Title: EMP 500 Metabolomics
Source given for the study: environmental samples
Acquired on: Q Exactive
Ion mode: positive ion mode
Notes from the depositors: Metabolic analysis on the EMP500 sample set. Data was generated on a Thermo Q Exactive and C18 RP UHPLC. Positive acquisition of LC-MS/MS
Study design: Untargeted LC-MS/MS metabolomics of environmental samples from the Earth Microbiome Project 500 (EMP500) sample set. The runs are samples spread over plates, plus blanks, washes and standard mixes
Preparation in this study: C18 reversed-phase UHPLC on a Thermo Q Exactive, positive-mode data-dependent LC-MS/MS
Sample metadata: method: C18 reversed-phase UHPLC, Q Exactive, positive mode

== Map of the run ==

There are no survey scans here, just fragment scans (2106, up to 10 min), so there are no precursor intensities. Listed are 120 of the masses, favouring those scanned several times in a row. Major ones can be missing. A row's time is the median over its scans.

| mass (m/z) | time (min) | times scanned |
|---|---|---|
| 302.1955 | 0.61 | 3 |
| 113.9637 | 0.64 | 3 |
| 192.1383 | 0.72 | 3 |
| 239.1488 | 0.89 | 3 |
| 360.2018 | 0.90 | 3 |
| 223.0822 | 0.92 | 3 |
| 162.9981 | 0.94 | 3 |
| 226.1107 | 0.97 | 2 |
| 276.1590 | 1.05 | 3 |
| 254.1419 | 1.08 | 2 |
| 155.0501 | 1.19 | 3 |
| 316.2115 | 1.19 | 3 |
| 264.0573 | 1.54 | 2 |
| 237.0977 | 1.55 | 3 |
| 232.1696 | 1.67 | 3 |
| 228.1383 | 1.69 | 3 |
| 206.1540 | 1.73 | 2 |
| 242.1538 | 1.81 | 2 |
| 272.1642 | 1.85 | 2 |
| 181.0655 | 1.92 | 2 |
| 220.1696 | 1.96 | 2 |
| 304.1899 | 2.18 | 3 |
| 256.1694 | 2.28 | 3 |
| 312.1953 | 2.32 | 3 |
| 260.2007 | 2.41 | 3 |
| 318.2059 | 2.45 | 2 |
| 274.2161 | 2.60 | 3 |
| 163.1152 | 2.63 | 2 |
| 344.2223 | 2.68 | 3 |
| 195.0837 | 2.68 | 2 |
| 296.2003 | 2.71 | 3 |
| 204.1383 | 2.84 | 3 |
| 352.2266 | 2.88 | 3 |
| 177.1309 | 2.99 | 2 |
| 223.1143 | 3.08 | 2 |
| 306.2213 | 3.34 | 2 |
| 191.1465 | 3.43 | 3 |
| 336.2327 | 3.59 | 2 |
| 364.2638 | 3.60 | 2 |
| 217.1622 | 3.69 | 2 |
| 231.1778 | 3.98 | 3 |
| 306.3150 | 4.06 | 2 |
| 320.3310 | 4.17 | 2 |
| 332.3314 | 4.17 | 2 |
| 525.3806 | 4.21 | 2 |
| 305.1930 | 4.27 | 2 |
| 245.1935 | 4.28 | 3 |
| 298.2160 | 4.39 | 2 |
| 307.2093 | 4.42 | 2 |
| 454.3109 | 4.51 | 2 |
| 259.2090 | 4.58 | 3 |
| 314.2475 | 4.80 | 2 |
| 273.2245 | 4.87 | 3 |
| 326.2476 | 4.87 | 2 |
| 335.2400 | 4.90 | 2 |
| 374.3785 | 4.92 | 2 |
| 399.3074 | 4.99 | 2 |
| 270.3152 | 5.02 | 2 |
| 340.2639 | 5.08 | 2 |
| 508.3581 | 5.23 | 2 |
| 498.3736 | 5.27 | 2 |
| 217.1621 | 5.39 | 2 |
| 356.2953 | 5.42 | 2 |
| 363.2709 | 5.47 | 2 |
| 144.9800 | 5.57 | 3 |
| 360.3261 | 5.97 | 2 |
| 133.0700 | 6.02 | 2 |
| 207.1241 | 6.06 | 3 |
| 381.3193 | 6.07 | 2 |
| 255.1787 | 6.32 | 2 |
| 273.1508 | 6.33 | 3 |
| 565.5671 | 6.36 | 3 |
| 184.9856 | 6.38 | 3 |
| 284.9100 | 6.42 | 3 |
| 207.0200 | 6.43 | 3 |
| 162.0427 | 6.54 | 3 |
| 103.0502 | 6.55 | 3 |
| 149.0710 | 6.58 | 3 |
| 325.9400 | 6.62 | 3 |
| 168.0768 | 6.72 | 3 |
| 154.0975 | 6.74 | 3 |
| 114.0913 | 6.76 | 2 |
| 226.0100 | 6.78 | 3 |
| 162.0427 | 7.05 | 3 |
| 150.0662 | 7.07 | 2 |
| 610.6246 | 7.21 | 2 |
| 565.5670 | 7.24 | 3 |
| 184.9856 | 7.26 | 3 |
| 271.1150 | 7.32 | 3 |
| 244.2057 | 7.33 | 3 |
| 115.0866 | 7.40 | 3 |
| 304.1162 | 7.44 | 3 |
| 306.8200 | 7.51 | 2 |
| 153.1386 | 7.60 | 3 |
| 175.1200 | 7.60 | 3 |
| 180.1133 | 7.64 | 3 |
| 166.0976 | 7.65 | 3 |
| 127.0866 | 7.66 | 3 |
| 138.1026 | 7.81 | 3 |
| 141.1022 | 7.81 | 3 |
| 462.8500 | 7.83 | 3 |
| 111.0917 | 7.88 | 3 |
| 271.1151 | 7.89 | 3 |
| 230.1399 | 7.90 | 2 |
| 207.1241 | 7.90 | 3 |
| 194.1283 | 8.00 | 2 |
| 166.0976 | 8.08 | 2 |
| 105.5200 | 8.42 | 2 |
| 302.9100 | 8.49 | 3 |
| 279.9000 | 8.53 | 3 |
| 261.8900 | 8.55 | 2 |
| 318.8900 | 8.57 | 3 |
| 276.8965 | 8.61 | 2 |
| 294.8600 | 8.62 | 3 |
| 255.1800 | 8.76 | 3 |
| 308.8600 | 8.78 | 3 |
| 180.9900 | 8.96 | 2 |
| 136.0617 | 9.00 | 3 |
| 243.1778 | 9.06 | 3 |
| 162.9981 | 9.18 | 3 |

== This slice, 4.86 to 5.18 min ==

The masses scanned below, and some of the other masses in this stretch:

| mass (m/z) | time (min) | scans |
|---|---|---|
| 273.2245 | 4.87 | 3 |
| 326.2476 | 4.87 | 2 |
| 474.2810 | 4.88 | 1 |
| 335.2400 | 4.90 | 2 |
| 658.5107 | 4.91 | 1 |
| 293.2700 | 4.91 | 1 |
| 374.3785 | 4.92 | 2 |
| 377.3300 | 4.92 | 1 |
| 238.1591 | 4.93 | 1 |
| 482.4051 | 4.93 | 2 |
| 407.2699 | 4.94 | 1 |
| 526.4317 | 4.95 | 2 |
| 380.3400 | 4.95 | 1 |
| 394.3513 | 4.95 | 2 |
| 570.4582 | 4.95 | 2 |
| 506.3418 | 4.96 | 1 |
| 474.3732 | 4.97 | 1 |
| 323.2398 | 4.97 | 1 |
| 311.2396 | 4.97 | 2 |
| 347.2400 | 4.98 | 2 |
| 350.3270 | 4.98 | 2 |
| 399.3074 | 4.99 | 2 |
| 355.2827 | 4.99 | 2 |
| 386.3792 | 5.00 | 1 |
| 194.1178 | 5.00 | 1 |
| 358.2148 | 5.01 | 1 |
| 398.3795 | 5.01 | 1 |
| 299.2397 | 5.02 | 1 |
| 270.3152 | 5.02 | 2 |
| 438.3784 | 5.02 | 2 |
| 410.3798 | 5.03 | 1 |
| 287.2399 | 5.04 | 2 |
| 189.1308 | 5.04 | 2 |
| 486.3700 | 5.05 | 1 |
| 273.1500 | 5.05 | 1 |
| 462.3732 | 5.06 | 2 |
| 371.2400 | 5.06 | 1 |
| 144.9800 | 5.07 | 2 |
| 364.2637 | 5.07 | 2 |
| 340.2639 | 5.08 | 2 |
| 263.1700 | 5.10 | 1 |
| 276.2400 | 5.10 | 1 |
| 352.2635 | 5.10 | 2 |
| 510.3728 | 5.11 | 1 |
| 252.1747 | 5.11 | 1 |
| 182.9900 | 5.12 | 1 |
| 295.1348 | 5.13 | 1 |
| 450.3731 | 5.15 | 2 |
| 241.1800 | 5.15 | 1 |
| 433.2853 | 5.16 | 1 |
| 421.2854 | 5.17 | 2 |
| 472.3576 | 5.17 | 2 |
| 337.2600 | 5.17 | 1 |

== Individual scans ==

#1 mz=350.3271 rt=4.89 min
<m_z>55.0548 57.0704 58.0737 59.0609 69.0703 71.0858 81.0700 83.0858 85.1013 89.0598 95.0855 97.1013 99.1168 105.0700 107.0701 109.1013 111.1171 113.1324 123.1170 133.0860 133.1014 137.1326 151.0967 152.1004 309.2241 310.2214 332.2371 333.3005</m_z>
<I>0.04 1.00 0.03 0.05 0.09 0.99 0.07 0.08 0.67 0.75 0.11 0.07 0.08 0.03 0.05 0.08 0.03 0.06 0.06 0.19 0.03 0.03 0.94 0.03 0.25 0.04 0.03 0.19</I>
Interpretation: Tentatively 2-[2-(2-tridecoxyethoxy)ethoxy]ethanol, CCCCCCCCCCCCCOCCOCCOCCO or a related isomer (C19H40O4, [M+NH4]+). Likely class: Organooxygen compounds.
Peak assignments: 333.3005: C19H41O4+ loss of NH3 | 151.0967: C6H15O4+ loss of C13H29N | 123.1170: C9H15+ | 113.1324: C8H17+ | 109.1013: C8H13+ | 107.0701: C4H11O3+ | 99.1168: C7H15+ | 97.1013: C7H13+ | 95.0855: C7H11+ | 85.1013: C6H13+ | 83.0858: C6H11+ | 81.0700: C6H9+ | 71.0858: C5H11+ | 69.0703: C5H9+ | 57.0704: C4H9+

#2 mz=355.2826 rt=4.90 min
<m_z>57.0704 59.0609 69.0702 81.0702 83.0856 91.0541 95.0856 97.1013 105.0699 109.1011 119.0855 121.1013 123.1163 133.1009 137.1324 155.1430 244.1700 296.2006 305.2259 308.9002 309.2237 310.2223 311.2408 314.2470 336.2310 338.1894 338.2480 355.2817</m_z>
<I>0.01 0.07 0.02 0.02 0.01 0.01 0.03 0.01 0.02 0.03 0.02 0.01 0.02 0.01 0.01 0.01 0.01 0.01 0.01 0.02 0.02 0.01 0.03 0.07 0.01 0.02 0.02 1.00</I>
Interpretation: Elutes with scan 1, and together they fit one molecule, C19H40O4, as [M+NH4]+ there and [M+Na]+ here. Without that clue: Fragments with one fitting formula: 137.1324 C10H17+, 133.1009 C10H13+, 123.1163 C9H15+, 121.1013 C9H13+, 119.0855 C9H11+, 109.1011 C8H13+, 105.0699 C8H9+, 97.1013 C7H13+, 95.0856 C7H11+, 91.0541 C7H7+, 83.0856 C6H11+, 81.0702 C6H9+, 69.0702 C5H9+, 59.0609 C2H7N2+, 57.0704 C4H9+. Formula: undetermined. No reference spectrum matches.

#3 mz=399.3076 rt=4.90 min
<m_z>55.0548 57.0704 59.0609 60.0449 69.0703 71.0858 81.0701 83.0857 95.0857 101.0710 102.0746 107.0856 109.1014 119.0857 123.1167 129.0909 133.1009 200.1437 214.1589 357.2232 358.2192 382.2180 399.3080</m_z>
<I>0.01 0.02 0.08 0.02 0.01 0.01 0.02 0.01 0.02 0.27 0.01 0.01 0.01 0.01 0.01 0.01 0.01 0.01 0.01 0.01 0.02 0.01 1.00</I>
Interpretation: Composition C21H44NaO5+; not identified further. Another ion of the same compound would help confirm this.

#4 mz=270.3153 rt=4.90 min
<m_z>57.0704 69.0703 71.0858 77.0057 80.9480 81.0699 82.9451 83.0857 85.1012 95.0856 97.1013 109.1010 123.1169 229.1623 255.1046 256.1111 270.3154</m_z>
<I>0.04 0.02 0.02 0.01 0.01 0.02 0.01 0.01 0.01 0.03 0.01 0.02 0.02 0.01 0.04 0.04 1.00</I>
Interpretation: Composition C18H40N+; not identified further.

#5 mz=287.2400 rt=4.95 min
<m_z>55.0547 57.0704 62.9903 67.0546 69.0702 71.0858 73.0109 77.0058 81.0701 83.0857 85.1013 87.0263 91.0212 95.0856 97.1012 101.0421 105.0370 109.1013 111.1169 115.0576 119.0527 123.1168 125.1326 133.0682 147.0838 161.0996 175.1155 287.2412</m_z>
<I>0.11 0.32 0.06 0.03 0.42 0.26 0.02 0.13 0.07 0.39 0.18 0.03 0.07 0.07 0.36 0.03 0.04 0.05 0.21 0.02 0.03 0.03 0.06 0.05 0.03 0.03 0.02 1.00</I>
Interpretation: Fragments with one fitting formula: 125.1326 C9H17+, 111.1169 C8H15+, 97.1012 C7H13+, 85.1013 C6H13+, 83.0857 C6H11+, 81.0701 C6H9+, 71.0858 C5H11+, 69.0702 C5H9+, 67.0546 C5H7+, 57.0704 C4H9+, 55.0547 C4H7+. Tentative formulas, best first: C17H35OS+, score 0.30. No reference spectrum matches.

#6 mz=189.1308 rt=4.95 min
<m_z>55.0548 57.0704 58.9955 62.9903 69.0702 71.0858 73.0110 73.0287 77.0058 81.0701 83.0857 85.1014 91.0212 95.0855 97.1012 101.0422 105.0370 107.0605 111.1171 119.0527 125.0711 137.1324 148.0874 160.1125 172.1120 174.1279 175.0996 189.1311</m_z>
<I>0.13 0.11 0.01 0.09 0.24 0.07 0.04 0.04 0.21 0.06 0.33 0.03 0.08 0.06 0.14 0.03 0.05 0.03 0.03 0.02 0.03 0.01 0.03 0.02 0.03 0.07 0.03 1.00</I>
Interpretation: C10H21OS+; most likely C10H20OS as [M+H]+. No structure assigned.
Peak assignments: 189.1311: C10H21OS+ (precursor) | 137.1324: C10H17+ | 119.0527: C5H11OS+ loss of C5H10 | 111.1171: C8H15+ loss of C2H6OS | 105.0370: C4H9OS+ loss of C6H12 | 101.0422: C5H9S+ loss of C5H12O | 97.1012: C7H13+ loss of C3H8OS | 95.0855: C7H11+ | 91.0212: C3H7OS+ loss of C7H14 | 85.1014: C6H13+ loss of C4H8OS | 83.0857: C6H11+ loss of C4H10OS | 81.0701: C6H9+ | 77.0058: C2H5OS+ loss of C8H16 | 73.0110: C3H5S+ loss of C7H16O | 71.0858: C5H11+ loss of C5H10OS | 69.0702: C5H9+ loss of C5H12OS | 62.9903: CH3OS+ loss of C9H18 | 58.9955: C2H3S+ loss of C8H18O | 57.0704: C4H9+ loss of C6H12OS | 55.0548: C4H7+ loss of C6H14OS

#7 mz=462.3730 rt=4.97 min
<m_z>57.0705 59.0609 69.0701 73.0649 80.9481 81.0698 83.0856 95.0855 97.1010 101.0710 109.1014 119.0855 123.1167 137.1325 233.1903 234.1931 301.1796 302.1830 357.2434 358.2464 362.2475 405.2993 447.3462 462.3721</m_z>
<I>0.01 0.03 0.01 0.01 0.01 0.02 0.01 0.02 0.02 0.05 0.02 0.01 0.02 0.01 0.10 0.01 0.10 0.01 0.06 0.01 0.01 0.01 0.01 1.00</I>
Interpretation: Fragments with one fitting formula: 137.1325 C10H17+, 123.1167 C9H15+, 119.0855 C9H11+, 109.1014 C8H13+, 101.0710 C4H9N2O+, 97.1010 C7H13+, 95.0855 C7H11+, 83.0856 C6H11+, 81.0698 C6H9+, 69.0701 C5H9+, 59.0609 C2H7N2+, 57.0705 C4H9+. Formula: undetermined. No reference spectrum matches.

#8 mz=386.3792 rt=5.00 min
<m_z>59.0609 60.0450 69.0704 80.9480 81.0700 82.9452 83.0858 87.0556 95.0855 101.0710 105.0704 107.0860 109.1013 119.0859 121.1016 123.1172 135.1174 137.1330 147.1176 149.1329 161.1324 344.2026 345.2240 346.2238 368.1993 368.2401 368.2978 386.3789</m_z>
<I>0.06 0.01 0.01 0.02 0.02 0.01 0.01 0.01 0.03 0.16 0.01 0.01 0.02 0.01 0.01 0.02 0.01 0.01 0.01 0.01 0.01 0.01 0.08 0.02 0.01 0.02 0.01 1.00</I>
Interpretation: Fragments with one fitting formula: 161.1324 C12H17+, 149.1329 C11H17+, 147.1176 C11H15+, 137.1330 C10H17+, 135.1174 C10H15+, 123.1172 C9H15+, 121.1016 C9H13+, 119.0859 C9H11+, 109.1013 C8H13+, 107.0860 C8H11+, 105.0704 C8H9+, 101.0710 C4H9N2O+, 95.0855 C7H11+, 87.0556 C3H7N2O+, 83.0858 C6H11+, 81.0700 C6H9+, 69.0704 C5H9+, 60.0450 C2H6NO+, 59.0609 C2H7N2+. Formula: undetermined. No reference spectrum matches.

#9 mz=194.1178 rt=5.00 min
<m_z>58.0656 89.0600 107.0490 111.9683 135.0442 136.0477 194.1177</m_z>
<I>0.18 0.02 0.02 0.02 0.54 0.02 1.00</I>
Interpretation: C11H16NO2+; most likely C11H16NO2 as [M]+. No structure assigned.
Peak assignments: 194.1177: C11H16NO2+ (precursor) | 135.0442: C8H7O2+ loss of C3H9N | 107.0490: C7H7O+ loss of C4H9NO | 58.0656: C3H8N+ loss of C8H8O2
Chance of each structure for C11H16NO2 [M]+: (4-carboxyphenyl)methyl-trimethylazanium, C[N+](C)(C)Cc1ccc(C(=O)O)cc1, p=57% | (3-carboxyphenyl)methyl-trimethylazanium, C[N+](C)(C)Cc1cccc(C(=O)O)c1, p=6% | none of these, p=37%

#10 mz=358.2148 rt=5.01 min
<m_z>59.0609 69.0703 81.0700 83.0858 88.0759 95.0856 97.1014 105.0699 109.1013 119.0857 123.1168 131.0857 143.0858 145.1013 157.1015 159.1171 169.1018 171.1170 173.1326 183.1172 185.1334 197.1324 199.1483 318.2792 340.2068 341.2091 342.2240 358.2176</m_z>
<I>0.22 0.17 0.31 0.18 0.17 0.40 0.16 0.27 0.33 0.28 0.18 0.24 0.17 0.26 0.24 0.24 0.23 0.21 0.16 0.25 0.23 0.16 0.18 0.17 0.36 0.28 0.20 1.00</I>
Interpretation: Tentative formulas, best first: C25H28NO+, score 0.55; C17H32N3O3S+, score 0.09. Top candidate: [M+H]+ of C25H27NO. Assuming C25H28NO+: fragments: 340.2068 C25H26N+, 199.1483 C15H19+, 197.1324 C15H17+, 185.1334 C14H17+, 183.1172 C14H15+, 173.1326 C13H17+, 171.1170 C13H15+, 169.1018 C13H13+, 159.1171 C12H15+, 157.1015 C12H13+, 145.1013 C11H13+, 143.0858 C11H11+, 131.0857 C10H11+, 123.1168 C9H15+, 119.0857 C9H11+, 109.1013 C8H13+, 105.0699 C8H9+, 97.1014 C7H13+, 95.0856 C7H11+, 88.0759 C4H10NO+, 83.0858 C6H11+, 81.0700 C6H9+, 69.0703 C5H9+. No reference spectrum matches.

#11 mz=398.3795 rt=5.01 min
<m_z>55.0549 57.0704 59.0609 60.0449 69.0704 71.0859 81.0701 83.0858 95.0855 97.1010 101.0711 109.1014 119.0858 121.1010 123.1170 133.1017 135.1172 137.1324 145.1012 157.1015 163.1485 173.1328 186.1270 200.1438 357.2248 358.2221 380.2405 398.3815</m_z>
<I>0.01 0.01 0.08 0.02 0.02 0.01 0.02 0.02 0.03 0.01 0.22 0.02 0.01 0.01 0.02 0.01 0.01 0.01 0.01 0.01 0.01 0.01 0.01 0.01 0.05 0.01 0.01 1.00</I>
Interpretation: Fragments with one fitting formula: 137.1324 C10H17+, 123.1170 C9H15+, 109.1014 C8H13+, 101.0711 C4H9N2O+, 95.0855 C7H11+, 83.0858 C6H11+, 81.0701 C6H9+, 69.0704 C5H9+, 60.0449 C2H6NO+, 59.0609 C2H7N2+, 57.0704 C4H9+. Formula: undetermined. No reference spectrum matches.

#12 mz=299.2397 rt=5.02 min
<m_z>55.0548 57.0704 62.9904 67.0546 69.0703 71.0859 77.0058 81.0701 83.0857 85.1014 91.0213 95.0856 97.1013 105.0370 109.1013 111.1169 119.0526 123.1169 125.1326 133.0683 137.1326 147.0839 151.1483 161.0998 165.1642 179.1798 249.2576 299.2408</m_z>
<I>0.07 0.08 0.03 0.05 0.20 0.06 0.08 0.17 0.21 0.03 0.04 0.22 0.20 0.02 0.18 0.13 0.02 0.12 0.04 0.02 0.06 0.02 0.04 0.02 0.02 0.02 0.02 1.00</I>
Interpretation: Fragments with one fitting formula: 165.1642 C12H21+, 151.1483 C11H19+, 137.1326 C10H17+, 125.1326 C9H17+, 123.1169 C9H15+, 111.1169 C8H15+, 109.1013 C8H13+, 97.1013 C7H13+, 95.0856 C7H11+, 85.1014 C6H13+, 83.0857 C6H11+, 81.0701 C6H9+, 71.0859 C5H11+, 69.0703 C5H9+, 67.0546 C5H7+, 57.0704 C4H9+, 55.0548 C4H7+. Tentative formulas, best first: C18H35OS+, score 0.14. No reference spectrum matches.

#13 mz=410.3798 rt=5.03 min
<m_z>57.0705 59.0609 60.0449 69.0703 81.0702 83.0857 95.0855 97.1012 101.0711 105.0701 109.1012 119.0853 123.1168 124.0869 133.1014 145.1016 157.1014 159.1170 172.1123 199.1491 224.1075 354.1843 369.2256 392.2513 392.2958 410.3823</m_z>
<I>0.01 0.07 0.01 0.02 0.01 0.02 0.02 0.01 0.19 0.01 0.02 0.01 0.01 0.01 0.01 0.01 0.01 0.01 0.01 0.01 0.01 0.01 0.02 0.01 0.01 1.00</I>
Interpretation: Fragments with one fitting formula: 124.0869 C6H10N3+, 123.1168 C9H15+, 119.0853 C9H11+, 109.1012 C8H13+, 101.0711 C4H9N2O+, 97.1012 C7H13+, 95.0855 C7H11+, 83.0857 C6H11+, 81.0702 C6H9+, 69.0703 C5H9+, 60.0449 C2H6NO+, 59.0609 C2H7N2+. Formula: undetermined. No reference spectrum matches.

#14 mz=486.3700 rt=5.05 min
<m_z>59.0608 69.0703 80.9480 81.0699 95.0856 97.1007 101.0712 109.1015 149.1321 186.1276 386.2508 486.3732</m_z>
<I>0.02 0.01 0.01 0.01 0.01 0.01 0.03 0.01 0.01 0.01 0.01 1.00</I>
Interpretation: Fragments with one fitting formula: 149.1321 C11H17+, 109.1015 C8H13+, 101.0712 C4H9N2O+, 97.1007 C7H13+, 95.0856 C7H11+, 81.0699 C6H9+, 69.0703 C5H9+, 59.0608 C2H7N2+. Tentative formulas, best first: C29H48N3O3+, score 0.17. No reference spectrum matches.

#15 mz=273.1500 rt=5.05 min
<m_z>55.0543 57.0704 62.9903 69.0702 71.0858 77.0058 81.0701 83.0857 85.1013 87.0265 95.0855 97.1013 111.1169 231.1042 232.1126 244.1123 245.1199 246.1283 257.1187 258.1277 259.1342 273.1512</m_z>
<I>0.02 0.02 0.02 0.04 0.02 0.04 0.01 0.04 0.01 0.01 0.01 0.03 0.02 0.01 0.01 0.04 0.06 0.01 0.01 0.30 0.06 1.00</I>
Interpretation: Tentative composition C15H18FN4+. A better scan would help confirm this.
Peak assignments: 273.1512: C15H18FN4+ (precursor) | 259.1342: C14H16FN4+ loss of CH2 | 258.1277: C14H15FN4+• | 257.1187: C14H14FN4+ loss of CH4 | 245.1199: C13H14FN4+ loss of C2H4 | 244.1123: C13H13FN4+• | 111.1169: C8H15+ loss of C7H3FN4 | 97.1013: C7H13+ loss of C8H5FN4 | 83.0857: C6H11+ loss of C9H7FN4 | 71.0858: C5H11+ | 69.0702: C5H9+ | 57.0704: C4H9+ | 55.0543: C4H7+

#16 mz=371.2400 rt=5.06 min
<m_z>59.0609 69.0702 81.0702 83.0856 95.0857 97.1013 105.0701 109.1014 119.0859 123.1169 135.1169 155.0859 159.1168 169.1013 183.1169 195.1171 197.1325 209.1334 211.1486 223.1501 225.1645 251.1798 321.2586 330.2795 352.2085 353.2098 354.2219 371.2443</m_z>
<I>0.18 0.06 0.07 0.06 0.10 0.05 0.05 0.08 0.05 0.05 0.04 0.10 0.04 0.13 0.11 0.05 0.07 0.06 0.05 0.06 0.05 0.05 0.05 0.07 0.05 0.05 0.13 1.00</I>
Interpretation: Fragments with one fitting formula: 169.1013 C13H13+, 159.1168 C12H15+, 155.0859 C12H11+, 135.1169 C10H15+, 123.1169 C9H15+, 119.0859 C9H11+, 109.1014 C8H13+, 105.0701 C8H9+, 97.1013 C7H13+, 95.0857 C7H11+, 83.0856 C6H11+, 81.0702 C6H9+, 69.0702 C5H9+, 59.0609 C2H7N2+. Formula: undetermined. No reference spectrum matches.

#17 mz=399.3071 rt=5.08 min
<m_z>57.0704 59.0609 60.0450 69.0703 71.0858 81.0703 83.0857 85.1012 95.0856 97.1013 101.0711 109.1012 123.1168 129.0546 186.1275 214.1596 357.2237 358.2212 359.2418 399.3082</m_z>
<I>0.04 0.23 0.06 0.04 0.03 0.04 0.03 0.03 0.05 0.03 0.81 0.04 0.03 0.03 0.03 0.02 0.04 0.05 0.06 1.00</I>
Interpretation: Composition C21H44NaO5+; not identified further. Another ion of the same compound would help confirm this.

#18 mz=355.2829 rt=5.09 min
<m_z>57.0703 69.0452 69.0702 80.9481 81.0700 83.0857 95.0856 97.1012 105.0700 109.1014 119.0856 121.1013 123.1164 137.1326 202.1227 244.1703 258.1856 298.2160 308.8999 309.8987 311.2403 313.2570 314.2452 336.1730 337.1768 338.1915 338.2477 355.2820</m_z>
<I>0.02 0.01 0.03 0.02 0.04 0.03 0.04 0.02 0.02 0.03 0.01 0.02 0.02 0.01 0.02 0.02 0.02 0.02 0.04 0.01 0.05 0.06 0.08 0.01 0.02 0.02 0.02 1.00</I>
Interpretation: This mass peaks at the same time as that of scan 1, and the two masses fit one molecule, C19H40O4, as [M+NH4]+ there and [M+Na]+ here. Going by this scan only: Fragments with one fitting formula: 137.1326 C10H17+, 123.1164 C9H15+, 121.1013 C9H13+, 119.0856 C9H11+, 109.1014 C8H13+, 105.0700 C8H9+, 97.1012 C7H13+, 95.0856 C7H11+, 83.0857 C6H11+, 81.0700 C6H9+, 69.0702 C5H9+, 69.0452 C3H5N2+, 57.0703 C4H9+. Formula: undetermined. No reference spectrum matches.

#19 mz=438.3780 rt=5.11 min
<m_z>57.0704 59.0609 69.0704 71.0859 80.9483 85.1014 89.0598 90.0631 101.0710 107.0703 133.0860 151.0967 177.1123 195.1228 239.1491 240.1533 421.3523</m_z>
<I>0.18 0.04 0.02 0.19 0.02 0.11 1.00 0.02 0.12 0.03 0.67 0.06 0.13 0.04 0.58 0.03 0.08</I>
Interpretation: C23H52NO6+; most likely C23H48O6 as [M+NH4]+. No structure assigned. Likely class: Organooxygen compounds.
Peak assignments: 421.3523: C23H49O6+ loss of NH3 | 239.1491: C10H23O6+ loss of C13H29N | 195.1228: C8H19O5+ | 151.0967: C6H15O4+ | 85.1014: C6H13+ | 71.0859: C5H11+ | 57.0704: C4H9+
Chance of each structure for C23H48O6 [M+NH4]+: 2-[2-[2-[2-(2-tridecoxyethoxy)ethoxy]ethoxy]ethoxy]ethanol, CCCCCCCCCCCCCOCCOCCOCCOCCOCCO, p=13% | CCCCCCCCCCCC(C)OCCOCCOCCOCCOCCO (in silico), p=8% | CCCCCCCC(CCCCC)OCCOCCOCCOCCOCCO, p=3% | none of these, p=76%

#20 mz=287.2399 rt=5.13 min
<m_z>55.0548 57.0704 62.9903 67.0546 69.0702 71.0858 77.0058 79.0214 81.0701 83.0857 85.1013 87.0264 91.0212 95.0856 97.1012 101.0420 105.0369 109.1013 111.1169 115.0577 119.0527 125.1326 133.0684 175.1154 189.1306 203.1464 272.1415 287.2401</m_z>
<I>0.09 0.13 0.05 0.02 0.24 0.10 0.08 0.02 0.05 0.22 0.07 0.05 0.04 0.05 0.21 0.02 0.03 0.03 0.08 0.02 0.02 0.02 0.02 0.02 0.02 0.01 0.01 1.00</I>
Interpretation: Fragments with one fitting formula: 125.1326 C9H17+, 111.1169 C8H15+, 97.1012 C7H13+, 85.1013 C6H13+, 83.0857 C6H11+, 81.0701 C6H9+, 71.0858 C5H11+, 69.0702 C5H9+, 67.0546 C5H7+, 57.0704 C4H9+, 55.0548 C4H7+. Tentative formulas, best first: C17H35OS+, score 0.46. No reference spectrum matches.

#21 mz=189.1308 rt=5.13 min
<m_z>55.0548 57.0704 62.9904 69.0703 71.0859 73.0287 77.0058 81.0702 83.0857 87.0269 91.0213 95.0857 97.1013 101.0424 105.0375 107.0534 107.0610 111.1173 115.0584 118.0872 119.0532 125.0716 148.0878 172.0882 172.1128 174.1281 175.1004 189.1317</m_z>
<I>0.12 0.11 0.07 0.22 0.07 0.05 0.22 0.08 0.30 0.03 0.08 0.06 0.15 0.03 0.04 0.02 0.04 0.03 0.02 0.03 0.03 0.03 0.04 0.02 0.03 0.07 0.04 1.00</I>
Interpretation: C10H21OS+; most likely C10H20OS as [M+H]+. No structure assigned.
Peak assignments: 189.1317: C10H21OS+ (precursor) | 119.0532: C5H11OS+ loss of C5H10 | 115.0584: C6H11S+ loss of C4H10O | 111.1173: C8H15+ loss of C2H6OS | 107.0534: C4H11OS+ loss of C6H10 | 105.0375: C4H9OS+ loss of C6H12 | 101.0424: C5H9S+ loss of C5H12O | 97.1013: C7H13+ loss of C3H8OS | 95.0857: C7H11+ | 91.0213: C3H7OS+ loss of C7H14 | 87.0269: C4H7S+ loss of C6H14O | 83.0857: C6H11+ loss of C4H10OS | 81.0702: C6H9+ | 77.0058: C2H5OS+ loss of C8H16 | 71.0859: C5H11+ loss of C5H10OS | 69.0703: C5H9+ loss of C5H12OS | 62.9904: CH3OS+ loss of C9H18 | 57.0704: C4H9+ loss of C6H12OS | 55.0548: C4H7+ loss of C6H14OS

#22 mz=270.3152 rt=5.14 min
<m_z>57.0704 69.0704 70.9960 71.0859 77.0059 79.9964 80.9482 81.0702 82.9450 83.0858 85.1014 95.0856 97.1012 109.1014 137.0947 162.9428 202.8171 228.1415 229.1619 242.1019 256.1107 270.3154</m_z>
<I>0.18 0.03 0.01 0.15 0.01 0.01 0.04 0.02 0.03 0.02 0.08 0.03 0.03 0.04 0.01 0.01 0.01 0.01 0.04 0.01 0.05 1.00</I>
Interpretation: Composition C18H40N+; not identified further. Likely class: Organonitrogen compounds.
Peak assignments: 270.3154: C18H40N+ (precursor) | 97.1012: C7H13+ | 85.1014: C6H13+ loss of C12H27N | 83.0858: C6H11+ | 71.0859: C5H11+ loss of C13H29N | 69.0704: C5H9+ | 57.0704: C4H9+

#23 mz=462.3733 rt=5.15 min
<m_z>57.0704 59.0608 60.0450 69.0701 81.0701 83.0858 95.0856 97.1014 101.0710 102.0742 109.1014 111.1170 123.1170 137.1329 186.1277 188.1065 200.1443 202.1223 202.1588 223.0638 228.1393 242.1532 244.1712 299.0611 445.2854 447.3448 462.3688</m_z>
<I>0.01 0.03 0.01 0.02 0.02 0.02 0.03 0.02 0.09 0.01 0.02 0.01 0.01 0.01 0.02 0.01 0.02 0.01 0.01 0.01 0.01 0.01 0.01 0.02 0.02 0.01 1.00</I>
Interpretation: Fragments with one fitting formula: 137.1329 C10H17+, 123.1170 C9H15+, 111.1170 C8H15+, 109.1014 C8H13+, 101.0710 C4H9N2O+, 97.1014 C7H13+, 95.0856 C7H11+, 83.0858 C6H11+, 81.0701 C6H9+, 69.0701 C5H9+, 60.0450 C2H6NO+, 59.0608 C2H7N2+, 57.0704 C4H9+. Formula: undetermined. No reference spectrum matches.

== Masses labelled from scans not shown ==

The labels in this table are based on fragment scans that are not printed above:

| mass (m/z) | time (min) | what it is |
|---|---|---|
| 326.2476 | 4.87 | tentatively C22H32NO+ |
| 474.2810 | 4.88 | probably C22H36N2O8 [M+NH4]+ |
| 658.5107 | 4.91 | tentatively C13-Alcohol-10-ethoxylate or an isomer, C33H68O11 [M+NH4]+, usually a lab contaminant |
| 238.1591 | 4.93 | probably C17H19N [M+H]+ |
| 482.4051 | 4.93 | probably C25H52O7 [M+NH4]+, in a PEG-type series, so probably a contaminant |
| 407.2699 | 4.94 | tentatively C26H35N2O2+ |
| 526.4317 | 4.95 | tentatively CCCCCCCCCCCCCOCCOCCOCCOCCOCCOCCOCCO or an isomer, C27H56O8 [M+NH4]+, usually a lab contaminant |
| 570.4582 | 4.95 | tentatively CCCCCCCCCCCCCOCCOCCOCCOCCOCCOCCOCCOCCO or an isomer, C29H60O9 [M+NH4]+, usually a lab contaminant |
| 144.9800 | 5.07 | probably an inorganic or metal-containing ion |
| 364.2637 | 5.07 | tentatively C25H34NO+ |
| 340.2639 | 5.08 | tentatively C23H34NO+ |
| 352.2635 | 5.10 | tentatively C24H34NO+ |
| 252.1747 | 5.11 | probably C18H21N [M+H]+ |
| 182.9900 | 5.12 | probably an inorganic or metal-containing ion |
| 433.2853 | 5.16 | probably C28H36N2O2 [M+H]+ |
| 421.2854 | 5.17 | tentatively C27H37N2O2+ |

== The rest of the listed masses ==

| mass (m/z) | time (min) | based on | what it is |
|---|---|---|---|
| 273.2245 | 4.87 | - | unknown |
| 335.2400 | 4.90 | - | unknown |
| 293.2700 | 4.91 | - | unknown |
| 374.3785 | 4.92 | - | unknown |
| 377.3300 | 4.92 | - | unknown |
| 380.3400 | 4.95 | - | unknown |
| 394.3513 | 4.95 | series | likely an ethoxylated polymer, in a series 44.026 Da apart in neutral mass |
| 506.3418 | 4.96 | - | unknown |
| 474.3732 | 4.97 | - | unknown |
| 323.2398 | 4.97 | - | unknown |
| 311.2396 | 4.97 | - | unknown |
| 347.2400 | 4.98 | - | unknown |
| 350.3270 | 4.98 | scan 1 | tentatively 2-[2-(2-tridecoxyethoxy)ethoxy]ethanol or an isomer, C19H40O4 [M+NH4]+, usually a lab contaminant |
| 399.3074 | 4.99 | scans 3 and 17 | probably C21H44NaO5+ |
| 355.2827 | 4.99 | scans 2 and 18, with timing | probably [M+Na]+ of the molecule that gives 350.3270 (tentatively 2-[2-(2-tridecoxyethoxy)ethoxy]ethanol or an isomer), usually a lab contaminant |
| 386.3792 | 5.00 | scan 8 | unknown |
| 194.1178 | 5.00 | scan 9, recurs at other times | probably C11H16NO2 [M]+ (perhaps background, or a peak's tail) |
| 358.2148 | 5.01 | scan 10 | unknown |
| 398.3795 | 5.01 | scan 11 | unknown |
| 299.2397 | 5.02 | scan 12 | unknown |
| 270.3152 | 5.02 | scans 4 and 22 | probably C18H40N+ |
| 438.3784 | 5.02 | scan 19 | probably C23H48O6 [M+NH4]+, in a PEG-type series, so probably a contaminant |
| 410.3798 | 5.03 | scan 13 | unknown |
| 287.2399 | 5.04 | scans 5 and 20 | unknown |
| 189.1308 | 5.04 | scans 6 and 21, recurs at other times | probably C10H20OS [M+H]+ (perhaps background, or a peak's tail) |
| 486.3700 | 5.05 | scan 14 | unknown |
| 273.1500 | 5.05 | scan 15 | tentatively C15H18FN4+ |
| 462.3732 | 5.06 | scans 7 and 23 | unknown |
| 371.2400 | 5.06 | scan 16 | unknown |
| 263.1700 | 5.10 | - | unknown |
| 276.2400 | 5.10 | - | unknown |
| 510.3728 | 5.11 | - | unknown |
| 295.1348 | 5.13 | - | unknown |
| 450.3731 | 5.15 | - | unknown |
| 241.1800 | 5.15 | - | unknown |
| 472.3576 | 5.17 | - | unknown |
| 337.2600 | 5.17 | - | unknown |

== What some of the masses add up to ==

- At 4.98 min, 2 masses probably come from one molecule, tentatively 2-[2-(2-tridecoxyethoxy)ethoxy]ethanol or an isomer (C19H40O4), usually a lab contaminant: 350.3270 [M+NH4]+ and 355.2827 [M+Na]+.